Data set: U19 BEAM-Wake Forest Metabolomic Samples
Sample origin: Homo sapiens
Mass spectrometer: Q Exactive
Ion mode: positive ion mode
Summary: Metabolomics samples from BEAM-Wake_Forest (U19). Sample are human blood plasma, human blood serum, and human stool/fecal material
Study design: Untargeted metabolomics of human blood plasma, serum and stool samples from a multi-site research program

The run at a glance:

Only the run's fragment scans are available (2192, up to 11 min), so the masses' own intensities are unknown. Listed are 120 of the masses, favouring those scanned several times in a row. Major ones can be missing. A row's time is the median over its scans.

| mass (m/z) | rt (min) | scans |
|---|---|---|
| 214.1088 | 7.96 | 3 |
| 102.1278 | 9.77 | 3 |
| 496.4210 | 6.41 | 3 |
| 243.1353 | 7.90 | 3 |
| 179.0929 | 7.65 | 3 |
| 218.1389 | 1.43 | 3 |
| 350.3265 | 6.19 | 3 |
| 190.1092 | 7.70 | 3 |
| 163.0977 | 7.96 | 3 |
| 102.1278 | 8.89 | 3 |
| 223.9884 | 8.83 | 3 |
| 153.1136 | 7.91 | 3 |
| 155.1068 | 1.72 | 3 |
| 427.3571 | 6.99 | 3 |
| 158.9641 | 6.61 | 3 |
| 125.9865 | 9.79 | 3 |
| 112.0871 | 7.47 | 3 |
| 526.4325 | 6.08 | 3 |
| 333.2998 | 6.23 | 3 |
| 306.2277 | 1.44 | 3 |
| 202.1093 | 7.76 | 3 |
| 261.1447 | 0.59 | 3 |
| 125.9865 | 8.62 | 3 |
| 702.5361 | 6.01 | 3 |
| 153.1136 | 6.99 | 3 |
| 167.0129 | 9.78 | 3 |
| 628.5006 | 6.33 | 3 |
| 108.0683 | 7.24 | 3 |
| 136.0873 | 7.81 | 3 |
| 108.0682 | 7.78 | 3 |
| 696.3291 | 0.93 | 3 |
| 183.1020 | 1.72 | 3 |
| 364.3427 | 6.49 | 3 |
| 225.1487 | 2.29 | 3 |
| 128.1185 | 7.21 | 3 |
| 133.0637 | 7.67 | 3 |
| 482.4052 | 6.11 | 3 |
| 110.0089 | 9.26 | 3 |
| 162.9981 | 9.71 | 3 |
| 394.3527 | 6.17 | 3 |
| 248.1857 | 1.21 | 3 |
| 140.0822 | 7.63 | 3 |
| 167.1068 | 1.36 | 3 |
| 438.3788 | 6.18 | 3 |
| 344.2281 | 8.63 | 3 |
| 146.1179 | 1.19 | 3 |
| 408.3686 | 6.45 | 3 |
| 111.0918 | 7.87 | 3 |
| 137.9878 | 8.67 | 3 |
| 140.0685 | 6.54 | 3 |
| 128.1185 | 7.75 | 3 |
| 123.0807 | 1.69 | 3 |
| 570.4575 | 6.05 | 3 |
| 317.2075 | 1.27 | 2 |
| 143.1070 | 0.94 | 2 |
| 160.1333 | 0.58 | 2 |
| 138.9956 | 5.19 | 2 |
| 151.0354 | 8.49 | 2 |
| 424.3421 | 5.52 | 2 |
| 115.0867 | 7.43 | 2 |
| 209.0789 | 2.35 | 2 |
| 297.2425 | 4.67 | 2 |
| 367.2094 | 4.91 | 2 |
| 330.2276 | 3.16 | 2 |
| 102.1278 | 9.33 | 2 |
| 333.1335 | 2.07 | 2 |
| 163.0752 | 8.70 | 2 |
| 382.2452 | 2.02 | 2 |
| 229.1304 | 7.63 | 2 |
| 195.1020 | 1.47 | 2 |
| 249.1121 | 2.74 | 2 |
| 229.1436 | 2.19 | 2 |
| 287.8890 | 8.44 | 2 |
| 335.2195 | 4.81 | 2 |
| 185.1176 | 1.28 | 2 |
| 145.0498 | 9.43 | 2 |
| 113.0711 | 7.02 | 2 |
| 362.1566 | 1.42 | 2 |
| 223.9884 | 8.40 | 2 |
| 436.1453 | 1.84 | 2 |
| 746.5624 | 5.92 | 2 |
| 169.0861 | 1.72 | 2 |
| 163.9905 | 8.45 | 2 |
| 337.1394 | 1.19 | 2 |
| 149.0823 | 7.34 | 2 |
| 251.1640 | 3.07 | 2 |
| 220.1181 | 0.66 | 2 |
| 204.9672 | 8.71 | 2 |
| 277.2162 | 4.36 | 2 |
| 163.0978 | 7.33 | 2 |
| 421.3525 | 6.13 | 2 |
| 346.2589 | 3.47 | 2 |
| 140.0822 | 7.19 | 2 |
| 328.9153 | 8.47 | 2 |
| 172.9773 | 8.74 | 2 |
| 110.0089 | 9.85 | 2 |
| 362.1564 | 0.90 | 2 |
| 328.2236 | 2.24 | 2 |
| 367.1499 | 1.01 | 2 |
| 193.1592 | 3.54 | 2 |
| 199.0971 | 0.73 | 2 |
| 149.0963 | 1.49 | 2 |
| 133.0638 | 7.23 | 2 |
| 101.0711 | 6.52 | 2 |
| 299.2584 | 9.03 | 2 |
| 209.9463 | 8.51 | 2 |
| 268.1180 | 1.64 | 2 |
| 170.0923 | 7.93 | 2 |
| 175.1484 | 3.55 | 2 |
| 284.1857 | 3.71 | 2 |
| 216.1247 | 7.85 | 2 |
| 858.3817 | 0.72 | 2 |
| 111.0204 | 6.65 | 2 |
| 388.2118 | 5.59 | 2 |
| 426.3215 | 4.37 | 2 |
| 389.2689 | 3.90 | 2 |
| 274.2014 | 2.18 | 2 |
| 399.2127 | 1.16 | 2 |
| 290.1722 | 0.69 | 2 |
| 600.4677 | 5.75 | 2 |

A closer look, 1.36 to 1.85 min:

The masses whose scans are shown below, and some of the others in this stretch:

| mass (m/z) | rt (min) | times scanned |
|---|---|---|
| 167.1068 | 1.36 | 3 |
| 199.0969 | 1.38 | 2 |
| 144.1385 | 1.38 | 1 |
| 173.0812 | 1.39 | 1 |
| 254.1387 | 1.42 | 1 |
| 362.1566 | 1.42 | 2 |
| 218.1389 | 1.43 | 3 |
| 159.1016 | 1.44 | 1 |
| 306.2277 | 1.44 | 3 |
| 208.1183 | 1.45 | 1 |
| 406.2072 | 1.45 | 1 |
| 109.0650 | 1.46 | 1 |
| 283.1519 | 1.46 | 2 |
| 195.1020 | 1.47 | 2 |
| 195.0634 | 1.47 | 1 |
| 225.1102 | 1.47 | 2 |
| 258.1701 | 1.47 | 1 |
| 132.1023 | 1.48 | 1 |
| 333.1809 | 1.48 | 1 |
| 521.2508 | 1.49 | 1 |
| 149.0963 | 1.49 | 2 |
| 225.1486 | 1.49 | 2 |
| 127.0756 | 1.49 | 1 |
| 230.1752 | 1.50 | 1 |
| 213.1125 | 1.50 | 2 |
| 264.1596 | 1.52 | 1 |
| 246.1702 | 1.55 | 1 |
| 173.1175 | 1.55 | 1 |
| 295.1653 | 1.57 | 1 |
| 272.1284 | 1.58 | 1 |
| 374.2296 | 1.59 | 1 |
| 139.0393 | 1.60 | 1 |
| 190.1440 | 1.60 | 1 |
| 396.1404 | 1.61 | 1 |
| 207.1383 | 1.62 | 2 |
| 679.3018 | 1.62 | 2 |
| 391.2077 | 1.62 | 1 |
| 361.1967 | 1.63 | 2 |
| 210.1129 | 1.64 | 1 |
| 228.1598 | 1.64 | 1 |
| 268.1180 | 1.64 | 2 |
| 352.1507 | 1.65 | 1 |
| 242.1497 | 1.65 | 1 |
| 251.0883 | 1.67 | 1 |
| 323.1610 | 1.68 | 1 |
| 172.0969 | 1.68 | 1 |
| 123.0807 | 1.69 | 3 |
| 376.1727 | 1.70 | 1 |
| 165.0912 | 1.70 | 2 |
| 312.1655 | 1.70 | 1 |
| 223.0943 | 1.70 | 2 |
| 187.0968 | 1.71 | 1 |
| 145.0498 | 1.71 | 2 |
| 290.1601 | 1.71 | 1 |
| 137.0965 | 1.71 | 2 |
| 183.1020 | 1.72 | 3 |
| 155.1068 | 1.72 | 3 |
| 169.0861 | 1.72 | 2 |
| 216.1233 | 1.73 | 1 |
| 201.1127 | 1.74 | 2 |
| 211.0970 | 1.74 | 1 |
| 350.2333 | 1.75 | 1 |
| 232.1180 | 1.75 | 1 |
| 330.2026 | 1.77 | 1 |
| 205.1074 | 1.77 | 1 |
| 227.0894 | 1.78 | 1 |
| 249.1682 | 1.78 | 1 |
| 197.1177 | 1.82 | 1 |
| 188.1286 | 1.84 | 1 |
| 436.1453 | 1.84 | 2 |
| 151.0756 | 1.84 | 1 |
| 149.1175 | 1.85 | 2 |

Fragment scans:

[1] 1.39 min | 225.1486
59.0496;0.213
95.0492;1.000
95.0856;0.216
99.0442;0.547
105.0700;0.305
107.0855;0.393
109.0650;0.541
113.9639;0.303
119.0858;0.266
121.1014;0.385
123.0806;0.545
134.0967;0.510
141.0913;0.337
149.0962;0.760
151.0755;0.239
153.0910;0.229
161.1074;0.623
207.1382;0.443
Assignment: Mass differences fit H2O to 207.1382. Low-mass fragments fit 151.0755 C9H11O2+, 149.0962 C10H13O+, 141.0913 C8H13O2+, 123.0806 C8H11O+, 121.1014 C9H13+, 119.0858 C9H11+, 109.0650 C7H9O+, 107.0855 C8H11+, 105.0700 C8H9+, 99.0442 C5H7O2+, 95.0856 C7H11+, 95.0492 C6H7O+, 59.0496 C3H7O+.

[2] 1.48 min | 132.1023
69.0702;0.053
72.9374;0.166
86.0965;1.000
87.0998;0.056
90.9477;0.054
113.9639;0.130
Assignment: C6H14NO2+; most likely C6H13NO2 as [M+H]+. No structure assigned. Estimated probability 0.99.
Structure candidates for C6H13NO2 [M+H]+, most likely first:
  Leucine, CC(C)CC(N)C(=O)O 0.23
  Isoleucine, CCC(C)C(N)C(=O)O 0.12
  Norleucine, CCCCC(N)C(=O)O 0.05
  not listed 0.60
Peak formulas, by exact mass:
  69.0702 = C5H9+ (CH5NO2 lost)
  86.0965 = C5H12N+ (CH2O2 lost)

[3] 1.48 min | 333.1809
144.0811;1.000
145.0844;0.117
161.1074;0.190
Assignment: Tentative composition C18H25N2O4+. Estimated probability 0.65.
Peak formulas, by exact mass:
  144.0811 = C10H10N+
  161.1074 = C10H13N2+

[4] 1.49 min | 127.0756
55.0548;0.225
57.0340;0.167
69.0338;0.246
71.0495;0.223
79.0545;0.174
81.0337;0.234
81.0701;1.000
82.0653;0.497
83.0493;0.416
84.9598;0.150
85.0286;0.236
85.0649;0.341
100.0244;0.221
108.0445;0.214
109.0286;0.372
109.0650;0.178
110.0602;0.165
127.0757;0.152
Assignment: Composition C7H11O2+; not identified further. Estimated probability 1.00.
Peak formulas, by exact mass:
  55.0548 = C4H7+ (C3H4O2 lost)
  57.0340 = C3H5O+ (C4H6O lost)
  69.0338 = C4H5O+ (C3H6O lost)
  71.0495 = C4H7O+ (C3H4O lost)
  79.0545 = C6H7+ (CH4O2 lost)
  81.0337 = C5H5O+ (C2H6O lost)
  81.0701 = C6H9+ (CH2O2 lost)
  83.0493 = C5H7O+ (C2H4O lost)
  85.0286 = C4H5O2+ (C3H6 lost)
  85.0649 = C5H9O+ (C2H2O lost)
  109.0650 = C7H9O+ (H2O lost)
  127.0757 = precursor

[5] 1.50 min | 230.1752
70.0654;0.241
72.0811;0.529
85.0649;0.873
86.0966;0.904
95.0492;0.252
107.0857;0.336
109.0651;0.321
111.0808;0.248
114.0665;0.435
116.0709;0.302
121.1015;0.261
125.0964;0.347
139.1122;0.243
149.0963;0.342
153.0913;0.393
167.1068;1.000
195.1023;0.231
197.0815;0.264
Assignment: Composition C12H24NO3+; not identified further. Estimated probability 1.00.
Peak formulas, by exact mass:
  85.0649 = C5H9O+
  95.0492 = C6H7O+
  107.0857 = C8H11+
  109.0651 = C7H9O+
  111.0808 = C7H11O+
  121.1015 = C9H13+
  125.0964 = C8H13O+
  139.1122 = C9H15O+ (C3H9NO2 lost)
  149.0963 = C10H13O+
  153.0913 = C9H13O2+
  167.1068 = C10H15O2+

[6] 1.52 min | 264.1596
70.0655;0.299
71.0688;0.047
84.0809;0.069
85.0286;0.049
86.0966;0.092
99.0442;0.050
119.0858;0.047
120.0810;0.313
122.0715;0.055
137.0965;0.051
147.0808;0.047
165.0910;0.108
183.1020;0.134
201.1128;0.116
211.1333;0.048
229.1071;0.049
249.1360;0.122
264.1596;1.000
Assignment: Tentative composition C15H22NO3+. Estimated probability 0.83.
Peak formulas, by exact mass:
  70.0655 = C4H8N+
  84.0809 = C5H10N+
  85.0286 = C4H5O2+
  86.0966 = C5H12N+
  99.0442 = C5H7O2+
  119.0858 = C9H11+
  120.0810 = C8H10N+
  137.0965 = C9H13O+
  147.0808 = C10H11O+
  165.0910 = C10H13O2+ (C5H9NO lost)
  183.1020 = C10H15O3+ (C5H7N lost)
  211.1333 = C12H19O3+ (C3H3N lost)
  249.1360 = C14H19NO3+•
  264.1596 = precursor

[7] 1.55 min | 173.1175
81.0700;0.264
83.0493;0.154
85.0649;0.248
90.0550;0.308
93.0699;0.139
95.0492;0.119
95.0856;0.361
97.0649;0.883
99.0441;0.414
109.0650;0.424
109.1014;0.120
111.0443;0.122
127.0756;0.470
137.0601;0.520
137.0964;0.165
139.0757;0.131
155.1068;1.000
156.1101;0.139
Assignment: C9H17O3+; most likely C9H16O3 as [M+H]+. No structure assigned. Estimated probability 0.96.
Peak formulas, by exact mass:
  81.0700 = C6H9+ (C3H8O3 lost)
  83.0493 = C5H7O+ (C4H10O2 lost)
  85.0649 = C5H9O+ (C4H8O2 lost)
  93.0699 = C7H9+
  95.0492 = C6H7O+
  95.0856 = C7H11+ (C2H6O3 lost)
  97.0649 = C6H9O+ (C3H8O2 lost)
  99.0441 = C5H7O2+ (C4H10O lost)
  109.0650 = C7H9O+
  109.1014 = C8H13+ (CH2O2 + H2O lost)
  111.0443 = C6H7O2+
  127.0756 = C7H11O2+ (C2H6O lost)
  137.0964 = C9H13O+ (2 H2O lost)
  139.0757 = C8H11O2+
  155.1068 = C9H15O2+ (H2O lost)

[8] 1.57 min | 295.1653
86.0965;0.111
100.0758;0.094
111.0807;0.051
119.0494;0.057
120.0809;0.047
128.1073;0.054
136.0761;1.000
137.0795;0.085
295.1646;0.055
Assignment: Level 3: C15H22N2O4 | [M+H]+ | H-Tyr-Leu-OH or isomer | CC(C)CC(NC(=O)C(N)Cc1ccc(O)cc1)C(=O)O Ambiguous: H-Tyr-Ile-OH (CCC(C)C(NC(=O)C(N)Cc1ccc(O)cc1)C(=O)O) fits too.
Peak formulas, by exact mass:
  86.0965 = C5H12N+
  119.0494 = C8H7O+
  120.0809 = C8H10N+
  136.0761 = C8H10NO+
  295.1646 = precursor

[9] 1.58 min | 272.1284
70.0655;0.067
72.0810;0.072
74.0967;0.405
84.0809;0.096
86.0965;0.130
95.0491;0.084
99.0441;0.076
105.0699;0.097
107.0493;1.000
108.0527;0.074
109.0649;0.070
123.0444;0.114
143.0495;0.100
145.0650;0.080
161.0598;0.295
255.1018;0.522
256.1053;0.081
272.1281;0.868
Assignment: Composition C16H18NO3+; not identified further. Estimated probability 1.00.
Peak formulas, by exact mass:
  70.0655 = C4H8N+
  72.0810 = C4H10N+
  74.0967 = C4H12N+
  84.0809 = C5H10N+
  86.0965 = C5H12N+
  95.0491 = C6H7O+
  99.0441 = C5H7O2+
  105.0699 = C8H9+
  107.0493 = C7H7O+
  109.0649 = C7H9O+
  123.0444 = C7H7O2+
  143.0495 = C10H7O+
  145.0650 = C10H9O+
  161.0598 = C10H9O2+
  255.1018 = C16H15O3+ (NH3 lost)
  272.1281 = precursor

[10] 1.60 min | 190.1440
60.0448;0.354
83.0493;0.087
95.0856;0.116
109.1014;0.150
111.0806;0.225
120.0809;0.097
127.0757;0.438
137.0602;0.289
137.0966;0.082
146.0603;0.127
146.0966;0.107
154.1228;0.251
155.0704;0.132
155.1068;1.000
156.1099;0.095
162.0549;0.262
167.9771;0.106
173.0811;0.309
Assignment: Elutes with scan 7, and together they fit one molecule, C9H16O3, as [M+H]+ there and [M+NH4]+ here. The ion is then C9H20NO3+.
Peak formulas, by exact mass:
  60.0448 = C2H6NO+
  83.0493 = C5H7O+
  95.0856 = C7H11+
  109.1014 = C8H13+
  111.0806 = C7H11O+
  120.0809 = C8H10N+
  127.0757 = C7H11O2+
  137.0966 = C9H13O+ (2 H2O + NH3 lost)
  154.1228 = C9H16NO+ (2 H2O lost)
  155.1068 = C9H15O2+ (H2O + NH3 lost)

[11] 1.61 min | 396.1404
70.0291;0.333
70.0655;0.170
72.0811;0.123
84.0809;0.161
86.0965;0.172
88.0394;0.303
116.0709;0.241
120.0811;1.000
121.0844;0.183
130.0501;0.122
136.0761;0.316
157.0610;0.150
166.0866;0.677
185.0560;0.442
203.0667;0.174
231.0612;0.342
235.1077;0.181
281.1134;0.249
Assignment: C17H22N3O8+; most likely C17H21N3O8 as [M+H]+. No structure assigned. Estimated probability 0.94.
Structure candidates for C17H21N3O8 [M+H]+, most likely first:
  NC(CC(=O)NC(CC(=O)O)C(=O)NC(Cc1ccccc1)C(=O)O)C(=O)O 0.20
  Asp-Asp-Phe, NC(CC(=O)O)C(=O)NC(CC(=O)O)C(=O)NC(Cc1ccccc1)C(=O)O 0.16
  not listed 0.64
Peak formulas, by exact mass:
  70.0291 = C3H4NO+
  70.0655 = C4H8N+
  72.0811 = C4H10N+
  84.0809 = C5H10N+
  86.0965 = C5H12N+
  88.0394 = C3H6NO2+
  116.0709 = C5H10NO2+
  120.0811 = C8H10N+
  130.0501 = C5H8NO3+
  136.0761 = C8H10NO+
  157.0610 = C6H9N2O3+
  166.0866 = C9H12NO2+
  185.0560 = C7H9N2O4+
  203.0667 = C7H11N2O5+
  231.0612 = C8H11N2O6+
  235.1077 = C12H15N2O3+
  281.1134 = C13H17N2O5+

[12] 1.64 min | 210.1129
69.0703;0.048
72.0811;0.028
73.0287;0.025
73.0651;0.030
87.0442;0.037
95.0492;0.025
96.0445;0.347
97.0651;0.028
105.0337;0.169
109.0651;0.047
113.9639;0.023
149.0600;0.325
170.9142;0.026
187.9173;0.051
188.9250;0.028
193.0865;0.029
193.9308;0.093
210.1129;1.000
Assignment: Composition C11H16NO3+; not identified further. Estimated probability 0.96.
Structure candidates for C11H15NO3 [M+H]+, most likely first:
  N,N-bis(2-hydroxyethyl)benzamide, O=C(c1ccccc1)N(CCO)CCO 0.22
  not listed 0.78
Peak formulas, by exact mass:
  69.0703 = C5H9+
  72.0811 = C4H10N+
  73.0287 = C3H5O2+
  73.0651 = C4H9O+
  87.0442 = C4H7O2+
  95.0492 = C6H7O+
  96.0445 = C5H6NO+
  97.0651 = C6H9O+
  105.0337 = C7H5O+
  109.0651 = C7H9O+
  149.0600 = C9H9O2+ (C2H7NO lost)
  193.0865 = C11H13O3+ (NH3 lost)
  210.1129 = precursor

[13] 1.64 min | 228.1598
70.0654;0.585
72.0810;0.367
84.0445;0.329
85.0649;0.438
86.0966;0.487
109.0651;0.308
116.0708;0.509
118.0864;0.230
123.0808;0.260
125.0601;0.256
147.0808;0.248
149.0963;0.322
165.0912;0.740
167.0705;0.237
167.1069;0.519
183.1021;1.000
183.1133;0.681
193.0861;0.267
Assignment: Composition C12H22NO3+; not identified further. Estimated probability 0.91.
Peak formulas, by exact mass:
  85.0649 = C5H9O+
  109.0651 = C7H9O+
  123.0808 = C8H11O+
  125.0601 = C7H9O2+
  147.0808 = C10H11O+
  149.0963 = C10H13O+
  165.0912 = C10H13O2+
  167.1069 = C10H15O2+ (C2H7NO lost)
  183.1021 = C10H15O3+ (C2H7N lost)

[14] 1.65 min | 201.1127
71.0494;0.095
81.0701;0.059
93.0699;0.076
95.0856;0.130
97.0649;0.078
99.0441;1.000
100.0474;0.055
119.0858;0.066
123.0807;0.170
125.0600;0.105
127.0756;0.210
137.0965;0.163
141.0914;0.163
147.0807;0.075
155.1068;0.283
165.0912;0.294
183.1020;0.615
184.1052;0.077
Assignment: C10H17O4+; most likely C10H16O4 as [M+H]+. No structure assigned. Estimated probability 0.91.
Structure candidates for C10H16O4 [M+H]+, most likely first:
  6,9-dioxo-decanoic acid, CC(=O)CCC(=O)CCCCC(=O)O 0.31
  not listed 0.69
Peak formulas, by exact mass:
  71.0494 = C4H7O+
  81.0701 = C6H9+
  93.0699 = C7H9+
  95.0856 = C7H11+
  97.0649 = C6H9O+
  99.0441 = C5H7O2+
  119.0858 = C9H11+
  123.0807 = C8H11O+ (C2H6O3 lost)
  125.0600 = C7H9O2+ (C3H8O2 lost)
  127.0756 = C7H11O2+ (C3H6O2 lost)
  137.0965 = C9H13O+ (CH2O2 + H2O lost)
  141.0914 = C8H13O2+ (C2H4O2 lost)
  147.0807 = C10H11O+ (3 H2O lost)
  155.1068 = C9H15O2+ (CH2O2 lost)
  165.0912 = C10H13O2+ (2 H2O lost)
  183.1020 = C10H15O3+ (H2O lost)

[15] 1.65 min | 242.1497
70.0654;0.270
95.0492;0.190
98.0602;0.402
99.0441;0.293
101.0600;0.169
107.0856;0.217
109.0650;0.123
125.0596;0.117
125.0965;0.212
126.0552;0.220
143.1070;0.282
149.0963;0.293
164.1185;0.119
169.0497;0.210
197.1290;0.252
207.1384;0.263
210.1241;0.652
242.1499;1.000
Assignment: Mass differences fit CH4O to 210.1241, CH3NO to 197.1290. Candidate ion formulas, none certain: C11H20N3O3+ 0.63. The first would be C11H19N3O3 as [M+H]+. If C11H20N3O3+: fragments: 210.1241 C10H16N3O2+, 197.1290 C10H17N2O2+, 164.1185 C9H14N3+, 149.0963 C10H13O+, 143.1070 C8H15O2+, 126.0552 C6H8NO2+, 125.0965 C8H13O+, 125.0596 C7H9O2+, 109.0650 C7H9O+, 107.0856 C8H11+, 101.0600 C5H9O2+, 99.0441 C5H7O2+, 98.0602 C5H8NO+, 95.0492 C6H7O+, 70.0654 C4H8N+.

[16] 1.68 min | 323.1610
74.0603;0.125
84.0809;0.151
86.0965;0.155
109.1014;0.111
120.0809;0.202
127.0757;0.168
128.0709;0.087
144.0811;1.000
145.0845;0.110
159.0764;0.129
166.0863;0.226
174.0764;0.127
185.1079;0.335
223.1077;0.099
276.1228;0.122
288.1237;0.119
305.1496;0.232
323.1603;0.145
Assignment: C16H23N2O5+; most likely C16H22N2O5 as [M+H]+. No structure assigned. Estimated probability 0.94.
Peak formulas, by exact mass:
  74.0603 = C3H8NO+
  84.0809 = C5H10N+
  86.0965 = C5H12N+
  109.1014 = C8H13+
  120.0809 = C8H10N+
  127.0757 = C7H11O2+
  128.0709 = C6H10NO2+
  144.0811 = C10H10N+
  159.0764 = C6H11N2O3+
  166.0863 = C9H12NO2+
  174.0764 = C7H12NO4+
  185.1079 = C12H13N2+
  223.1077 = C11H15N2O3+
  276.1228 = C15H18NO4+ (CH5NO lost)
  288.1237 = C16H18NO4+ (H2O + NH3 lost)
  305.1496 = C16H21N2O4+ (H2O lost)
  323.1603 = precursor

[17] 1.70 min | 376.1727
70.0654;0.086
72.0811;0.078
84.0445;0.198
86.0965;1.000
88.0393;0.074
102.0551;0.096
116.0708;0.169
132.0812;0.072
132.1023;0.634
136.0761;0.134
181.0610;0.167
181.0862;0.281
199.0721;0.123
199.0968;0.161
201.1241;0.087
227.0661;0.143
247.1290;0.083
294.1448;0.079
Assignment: C15H26N3O8+; most likely C15H25N3O8 as [M+H]+. No structure assigned. Estimated probability 0.97.
Peak formulas, by exact mass:
  70.0654 = C4H8N+
  72.0811 = C4H10N+
  84.0445 = C4H6NO+
  86.0965 = C5H12N+
  88.0393 = C3H6NO2+
  102.0551 = C4H8NO2+
  116.0708 = C5H10NO2+
  132.0812 = C9H10N+
  132.1023 = C6H14NO2+
  136.0761 = C8H10NO+
  181.0610 = C8H9N2O3+
  181.0862 = C10H13O3+
  199.0721 = C8H11N2O4+
  199.0968 = C10H15O4+
  201.1241 = C9H17N2O3+
  227.0661 = C9H11N2O5+
  247.1290 = C10H19N2O5+
  294.1448 = C14H20N3O4+

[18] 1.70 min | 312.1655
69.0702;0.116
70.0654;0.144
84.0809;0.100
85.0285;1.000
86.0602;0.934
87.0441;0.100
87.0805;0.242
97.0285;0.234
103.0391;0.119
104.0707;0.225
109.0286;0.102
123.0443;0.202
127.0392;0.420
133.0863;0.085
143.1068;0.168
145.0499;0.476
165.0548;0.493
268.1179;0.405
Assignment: Composition C12H26NO8+; not identified further. Estimated probability 1.00.
Peak formulas, by exact mass:
  69.0702 = C5H9+
  85.0285 = C4H5O2+
  87.0441 = C4H7O2+
  87.0805 = C5H11O+
  97.0285 = C5H5O2+
  103.0391 = C4H7O3+
  109.0286 = C6H5O2+
  123.0443 = C7H7O2+
  127.0392 = C6H7O3+
  133.0863 = C6H13O3+
  143.1068 = C8H15O2+
  145.0499 = C6H9O4+
  165.0548 = C9H9O3+

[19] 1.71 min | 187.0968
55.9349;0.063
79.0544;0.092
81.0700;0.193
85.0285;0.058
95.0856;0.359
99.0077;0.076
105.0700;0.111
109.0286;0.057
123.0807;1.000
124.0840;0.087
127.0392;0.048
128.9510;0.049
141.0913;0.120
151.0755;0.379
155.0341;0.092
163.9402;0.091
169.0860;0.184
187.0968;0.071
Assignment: Composition C9H15O4+; not identified further. Estimated probability 1.00.
Peak formulas, by exact mass:
  79.0544 = C6H7+
  81.0700 = C6H9+
  85.0285 = C4H5O2+
  95.0856 = C7H11+ (C2H4O4 lost)
  99.0077 = C4H3O3+ (C5H12O lost)
  105.0700 = C8H9+
  109.0286 = C6H5O2+
  123.0807 = C8H11O+ (CH2O2 + H2O lost)
  127.0392 = C6H7O3+ (C3H8O lost)
  141.0913 = C8H13O2+ (CH2O2 lost)
  151.0755 = C9H11O2+ (2 H2O lost)
  169.0860 = C9H13O3+ (H2O lost)
  187.0968 = precursor

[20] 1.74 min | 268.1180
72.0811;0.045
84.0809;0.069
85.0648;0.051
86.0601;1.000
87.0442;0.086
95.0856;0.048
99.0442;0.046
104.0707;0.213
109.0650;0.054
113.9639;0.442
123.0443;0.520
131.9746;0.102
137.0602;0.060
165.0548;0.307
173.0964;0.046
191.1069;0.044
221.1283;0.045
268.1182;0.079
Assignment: C13H18NO5+; most likely C13H17NO5 as [M+H]+. No structure assigned. Estimated probability 0.93.
Structure candidates for C13H17NO5 [M+H]+, most likely first:
  O=C(O)CCCNC(=O)CCc1ccc(O)c(O)c1 (in silico) 0.22
  not listed 0.78
Peak formulas, by exact mass:
  72.0811 = C4H10N+
  84.0809 = C5H10N+
  85.0648 = C5H9O+
  86.0601 = C4H8NO+
  87.0442 = C4H7O2+
  95.0856 = C7H11+
  99.0442 = C5H7O2+
  104.0707 = C4H10NO2+
  109.0650 = C7H9O+
  123.0443 = C7H7O2+
  137.0602 = C8H9O2+
  165.0548 = C9H9O3+
  173.0964 = C12H13O+ (CH5NO4 lost)
  191.1069 = C12H15O2+ (CH3NO3 lost)
  268.1182 = precursor

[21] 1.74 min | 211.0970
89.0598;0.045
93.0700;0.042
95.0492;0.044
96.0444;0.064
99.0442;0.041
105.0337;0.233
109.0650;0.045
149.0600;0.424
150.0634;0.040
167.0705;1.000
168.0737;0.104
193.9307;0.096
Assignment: C11H15O4+; most likely C11H14O4 as [M+H]+. No structure assigned. Estimated probability 0.93.
Peak formulas, by exact mass:
  89.0598 = C4H9O2+
  93.0700 = C7H9+
  95.0492 = C6H7O+
  99.0442 = C5H7O2+
  105.0337 = C7H5O+
  109.0650 = C7H9O+
  149.0600 = C9H9O2+ (C2H6O2 lost)
  167.0705 = C9H11O3+ (C2H4O lost)

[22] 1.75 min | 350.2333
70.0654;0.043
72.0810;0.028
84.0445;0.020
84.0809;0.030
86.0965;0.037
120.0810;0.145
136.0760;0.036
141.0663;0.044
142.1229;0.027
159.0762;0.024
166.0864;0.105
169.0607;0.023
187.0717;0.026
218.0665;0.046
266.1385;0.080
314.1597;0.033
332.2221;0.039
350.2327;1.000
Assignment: Mass differences fit H2O to 332.2221. Candidate ion formulas, none certain: C20H32NO4+ 0.80. If C20H32NO4+: fragments: 332.2221 C20H30NO3+, 266.1385 C14H20NO4+, 166.0864 C9H12NO2+, 142.1229 C8H16NO+, 136.0760 C8H10NO+, 120.0810 C8H10N+, 86.0965 C5H12N+, 84.0809 C5H10N+, 84.0445 C4H6NO+, 72.0810 C4H10N+, 70.0654 C4H8N+.

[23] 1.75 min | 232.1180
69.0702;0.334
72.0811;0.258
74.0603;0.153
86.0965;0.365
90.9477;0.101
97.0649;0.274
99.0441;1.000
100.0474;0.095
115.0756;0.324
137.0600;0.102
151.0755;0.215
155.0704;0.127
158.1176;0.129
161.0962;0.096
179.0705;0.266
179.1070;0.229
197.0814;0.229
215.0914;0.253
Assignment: Composition C10H18NO5+; not identified further. Estimated probability 1.00.
Peak formulas, by exact mass:
  69.0702 = C5H9+
  97.0649 = C6H9O+
  99.0441 = C5H7O2+
  115.0756 = C6H11O2+
  137.0600 = C8H9O2+
  151.0755 = C9H11O2+
  155.0704 = C8H11O3+ (C2H7NO2 lost)
  158.1176 = C8H16NO2+ (C2H2O3 lost)
  179.0705 = C10H11O3+ (2 H2O + NH3 lost)
  197.0814 = C10H13O4+ (H2O + NH3 lost)
  215.0914 = C10H15O5+ (NH3 lost)

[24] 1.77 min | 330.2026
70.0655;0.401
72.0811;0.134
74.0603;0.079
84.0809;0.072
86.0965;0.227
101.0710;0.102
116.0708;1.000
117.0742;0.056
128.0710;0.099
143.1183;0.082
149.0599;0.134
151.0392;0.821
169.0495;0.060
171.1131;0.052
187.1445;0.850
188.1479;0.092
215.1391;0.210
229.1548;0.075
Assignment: C15H28N3O5+; most likely C15H27N3O5 as [M+H]+. No structure assigned. Estimated probability 0.99.
Peak formulas, by exact mass:
  70.0655 = C4H8N+
  72.0811 = C4H10N+
  74.0603 = C3H8NO+
  84.0809 = C5H10N+
  86.0965 = C5H12N+
  101.0710 = C4H9N2O+
  116.0708 = C5H10NO2+
  128.0710 = C6H10NO2+
  143.1183 = C7H15N2O+
  149.0599 = C9H9O2+
  151.0392 = C8H7O3+
  169.0495 = C8H9O4+
  171.1131 = C8H15N2O2+
  187.1445 = C9H19N2O2+
  215.1391 = C10H19N2O3+
  229.1548 = C11H21N2O3+

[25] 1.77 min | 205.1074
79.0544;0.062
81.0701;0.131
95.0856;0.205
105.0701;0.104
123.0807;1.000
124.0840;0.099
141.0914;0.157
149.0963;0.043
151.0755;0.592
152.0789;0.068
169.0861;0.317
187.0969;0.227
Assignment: C9H17O5+; most likely C9H16O5 as [M+H]+. No structure assigned. Estimated probability 0.98.
Peak formulas, by exact mass:
  79.0544 = C6H7+
  81.0701 = C6H9+
  95.0856 = C7H11+
  105.0701 = C8H9+
  123.0807 = C8H11O+
  141.0914 = C8H13O2+ (CH2O2 + H2O lost)
  151.0755 = C9H11O2+ (3 H2O lost)
  169.0861 = C9H13O3+ (2 H2O lost)
  187.0969 = C9H15O4+ (H2O lost)

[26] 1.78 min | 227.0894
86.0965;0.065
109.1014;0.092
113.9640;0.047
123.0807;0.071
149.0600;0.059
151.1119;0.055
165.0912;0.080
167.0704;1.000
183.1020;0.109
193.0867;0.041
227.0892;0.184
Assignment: Comes out with scan 25, and the two masses fit one molecule, C9H16O5, as [M+H]+ there and [M+Na]+ here. That would make the ion C9H16NaO5+.
Peak formulas, by exact mass:
  109.1014 = C8H13+
  123.0807 = C8H11O+
  149.0600 = C9H9O2+
  167.0704 = C9H11O3+
  227.0892 = precursor

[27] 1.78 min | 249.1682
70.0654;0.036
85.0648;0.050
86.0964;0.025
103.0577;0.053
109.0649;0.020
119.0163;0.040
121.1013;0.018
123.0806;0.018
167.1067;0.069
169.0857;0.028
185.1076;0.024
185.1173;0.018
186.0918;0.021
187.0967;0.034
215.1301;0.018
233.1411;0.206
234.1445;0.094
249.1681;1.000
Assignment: Low-mass fragments fit 121.1013 C9H13+, 86.0964 C5H12N+, 85.0648 C5H9O+, 70.0654 C4H8N+. Often a marker: 70.0654 (proline immonium); isomers are possible.

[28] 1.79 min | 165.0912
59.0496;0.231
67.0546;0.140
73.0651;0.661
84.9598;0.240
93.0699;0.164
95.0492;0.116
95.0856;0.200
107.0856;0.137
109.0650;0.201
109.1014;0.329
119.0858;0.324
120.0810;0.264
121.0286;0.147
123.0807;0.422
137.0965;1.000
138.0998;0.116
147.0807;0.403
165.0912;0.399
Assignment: Elutes with scan 14, and together they fit one molecule, C10H16O4, as [M+H]+ there and [M+H-2H2O]+ here. The ion is then C10H13O2+.
Peak formulas, by exact mass:
  59.0496 = C3H7O+
  67.0546 = C5H7+ (C5H6O2 lost)
  73.0651 = C4H9O+ (C6H4O lost)
  93.0699 = C7H9+ (C3H4O2 lost)
  95.0492 = C6H7O+ (C4H6O lost)
  95.0856 = C7H11+ (C3H2O2 lost)
  107.0856 = C8H11+ (C2H2O2 lost)
  109.0650 = C7H9O+ (C3H4O lost)
  109.1014 = C8H13+ (C2O2 lost)
  119.0858 = C9H11+ (CH2O2 lost)
  121.0286 = C7H5O2+ (C3H8 lost)
  123.0807 = C8H11O+ (C2H2O lost)
  137.0965 = C9H13O+ (CO lost)
  147.0807 = C10H11O+ (H2O lost)
  165.0912 = precursor

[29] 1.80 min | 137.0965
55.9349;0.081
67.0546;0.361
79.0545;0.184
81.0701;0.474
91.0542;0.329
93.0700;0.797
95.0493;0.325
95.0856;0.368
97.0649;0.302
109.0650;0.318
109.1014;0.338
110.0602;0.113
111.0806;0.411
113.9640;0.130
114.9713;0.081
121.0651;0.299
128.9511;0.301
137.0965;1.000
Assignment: Composition C9H13O+; not identified further. Estimated probability 1.00.
Peak formulas, by exact mass:
  67.0546 = C5H7+ (C4H6O lost)
  79.0545 = C6H7+ (C3H6O lost)
  81.0701 = C6H9+ (C3H4O lost)
  91.0542 = C7H7+ (C2H6O lost)
  93.0700 = C7H9+ (C2H4O lost)
  95.0493 = C6H7O+ (C3H6 lost)
  95.0856 = C7H11+ (C2H2O lost)
  97.0649 = C6H9O+ (C3H4 lost)
  109.0650 = C7H9O+ (C2H4 lost)
  109.1014 = C8H13+ (CO lost)
  111.0806 = C7H11O+ (C2H2 lost)
  121.0651 = C8H9O+ (CH4 lost)
  137.0965 = precursor

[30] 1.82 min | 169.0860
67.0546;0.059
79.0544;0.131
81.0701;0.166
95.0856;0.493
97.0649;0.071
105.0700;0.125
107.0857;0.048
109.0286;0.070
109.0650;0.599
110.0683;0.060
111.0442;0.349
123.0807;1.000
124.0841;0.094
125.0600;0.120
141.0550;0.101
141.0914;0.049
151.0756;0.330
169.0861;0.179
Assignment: Elutes with scan 25, and the two masses fit one molecule, C9H16O5, as [M+H]+ there and [M+H-2H2O]+ here. So this ion is probably C9H13O3+.
Peak formulas, by exact mass:
  67.0546 = C5H7+
  79.0544 = C6H7+ (C3H6O3 lost)
  81.0701 = C6H9+ (C3H4O3 lost)
  95.0856 = C7H11+ (C2H2O3 lost)
  97.0649 = C6H9O+ (C3H4O2 lost)
  105.0700 = C8H9+ (CH2O2 + H2O lost)
  107.0857 = C8H11+ (CH2O3 lost)
  109.0286 = C6H5O2+ (C3H8O lost)
  109.0650 = C7H9O+ (C2H4O2 lost)
  111.0442 = C6H7O2+ (C3H6O lost)
  123.0807 = C8H11O+ (CH2O2 lost)
  125.0600 = C7H9O2+ (C2H4O lost)
  141.0550 = C7H9O3+ (C2H4 lost)
  141.0914 = C8H13O2+ (CO lost)
  151.0756 = C9H11O2+ (H2O lost)
  169.0861 = precursor

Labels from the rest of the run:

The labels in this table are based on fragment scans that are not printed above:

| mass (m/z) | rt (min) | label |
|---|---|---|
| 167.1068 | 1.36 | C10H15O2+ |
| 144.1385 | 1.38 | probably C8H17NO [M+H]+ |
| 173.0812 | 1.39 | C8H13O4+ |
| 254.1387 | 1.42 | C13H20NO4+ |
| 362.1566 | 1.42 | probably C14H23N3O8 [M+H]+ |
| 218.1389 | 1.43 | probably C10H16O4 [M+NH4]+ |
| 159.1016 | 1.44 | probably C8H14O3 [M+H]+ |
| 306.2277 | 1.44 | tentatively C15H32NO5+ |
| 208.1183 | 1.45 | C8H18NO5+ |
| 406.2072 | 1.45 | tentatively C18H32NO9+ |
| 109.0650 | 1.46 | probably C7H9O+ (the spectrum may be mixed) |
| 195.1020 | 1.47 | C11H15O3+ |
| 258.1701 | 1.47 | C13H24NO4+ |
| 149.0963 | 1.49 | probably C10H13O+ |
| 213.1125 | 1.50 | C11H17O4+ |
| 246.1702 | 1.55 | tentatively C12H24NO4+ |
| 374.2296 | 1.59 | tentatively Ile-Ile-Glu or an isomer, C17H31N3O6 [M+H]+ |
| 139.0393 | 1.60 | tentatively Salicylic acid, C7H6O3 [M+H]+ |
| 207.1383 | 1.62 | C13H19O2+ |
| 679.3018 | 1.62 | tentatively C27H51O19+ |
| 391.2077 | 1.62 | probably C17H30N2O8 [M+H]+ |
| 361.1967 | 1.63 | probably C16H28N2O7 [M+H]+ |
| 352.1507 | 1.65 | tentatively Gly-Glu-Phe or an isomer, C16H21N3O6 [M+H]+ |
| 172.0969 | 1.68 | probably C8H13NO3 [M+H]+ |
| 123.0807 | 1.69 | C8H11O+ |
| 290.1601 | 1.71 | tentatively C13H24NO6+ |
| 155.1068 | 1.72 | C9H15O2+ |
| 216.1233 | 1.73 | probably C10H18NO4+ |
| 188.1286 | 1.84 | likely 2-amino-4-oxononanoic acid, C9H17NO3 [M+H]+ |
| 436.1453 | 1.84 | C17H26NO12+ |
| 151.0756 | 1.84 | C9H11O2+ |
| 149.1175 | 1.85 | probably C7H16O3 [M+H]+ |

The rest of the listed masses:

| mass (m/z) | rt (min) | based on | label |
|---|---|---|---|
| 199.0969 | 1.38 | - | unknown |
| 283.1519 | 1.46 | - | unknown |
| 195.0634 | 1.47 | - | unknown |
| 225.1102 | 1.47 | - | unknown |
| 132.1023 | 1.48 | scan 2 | probably C6H13NO2 [M+H]+ |
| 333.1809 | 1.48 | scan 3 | tentatively C18H25N2O4+ |
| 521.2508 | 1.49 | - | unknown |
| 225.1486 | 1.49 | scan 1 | unknown |
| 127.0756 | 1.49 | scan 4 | C7H11O2+ |
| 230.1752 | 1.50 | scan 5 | C12H24NO3+ |
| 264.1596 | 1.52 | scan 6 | tentatively C15H22NO3+ |
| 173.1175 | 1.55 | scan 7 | probably C9H16O3 [M+H]+ |
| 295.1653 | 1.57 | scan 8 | tentatively H-Tyr-Leu-OH or an isomer, C15H22N2O4 [M+H]+ |
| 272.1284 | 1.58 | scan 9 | C16H18NO3+ |
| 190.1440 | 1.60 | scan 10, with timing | probably [M+NH4]+ of the molecule that gives 173.1175 (C9H16O3) |
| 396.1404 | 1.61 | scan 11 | probably C17H21N3O8 [M+H]+ |
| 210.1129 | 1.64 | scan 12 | C11H16NO3+ |
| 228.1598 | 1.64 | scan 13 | C12H22NO3+ |
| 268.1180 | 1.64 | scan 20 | probably C13H17NO5 [M+H]+ |
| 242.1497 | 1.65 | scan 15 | unknown |
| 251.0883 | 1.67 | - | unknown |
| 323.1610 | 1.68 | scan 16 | probably C16H22N2O5 [M+H]+ |
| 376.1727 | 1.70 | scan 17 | probably C15H25N3O8 [M+H]+ |
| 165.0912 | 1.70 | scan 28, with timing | probably [M+H-2H2O]+ of the molecule that gives 201.1127 (C10H16O4) |
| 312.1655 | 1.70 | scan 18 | C12H26NO8+ |
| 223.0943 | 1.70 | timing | probably [M+Na]+ of the molecule that gives 201.1127 (C10H16O4) |
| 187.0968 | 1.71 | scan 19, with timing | probably [M+H-H2O]+ of the molecule that gives 205.1074 (C9H16O5) |
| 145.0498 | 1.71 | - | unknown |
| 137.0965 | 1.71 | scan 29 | C9H13O+ |
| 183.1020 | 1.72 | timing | probably [M+H-H2O]+ of the molecule that gives 201.1127 (C10H16O4) |
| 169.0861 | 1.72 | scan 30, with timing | probably [M+H-2H2O]+ of the molecule that gives 205.1074 (C9H16O5) |
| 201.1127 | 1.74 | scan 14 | probably C10H16O4 [M+H]+ |
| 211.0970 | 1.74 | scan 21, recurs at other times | probably C11H14O4 [M+H]+ (perhaps background, or a peak's tail) |
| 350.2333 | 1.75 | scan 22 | unknown |
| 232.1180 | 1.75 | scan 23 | C10H18NO5+ |
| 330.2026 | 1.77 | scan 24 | probably C15H27N3O5 [M+H]+ |
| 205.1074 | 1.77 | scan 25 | probably C9H16O5 [M+H]+ |
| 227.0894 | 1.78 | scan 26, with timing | probably [M+Na]+ of the molecule that gives 205.1074 (C9H16O5) |
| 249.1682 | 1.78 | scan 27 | unknown |
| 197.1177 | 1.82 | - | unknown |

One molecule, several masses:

- At 1.55 min, 2 masses probably come from one molecule, C9H16O3: 173.1175 [M+H]+ and 190.1440 [M+NH4]+.
- At 1.74 min, 4 masses probably come from one molecule, C10H16O4: 201.1127 [M+H]+, 223.0943 [M+Na]+, 183.1020 [M+H-H2O]+ and 165.0912 [M+H-2H2O]+.
- At 1.77 min, 4 masses probably come from one molecule, C9H16O5: 205.1074 [M+H]+, 227.0894 [M+Na]+, 187.0968 [M+H-H2O]+ and 169.0861 [M+H-2H2O]+.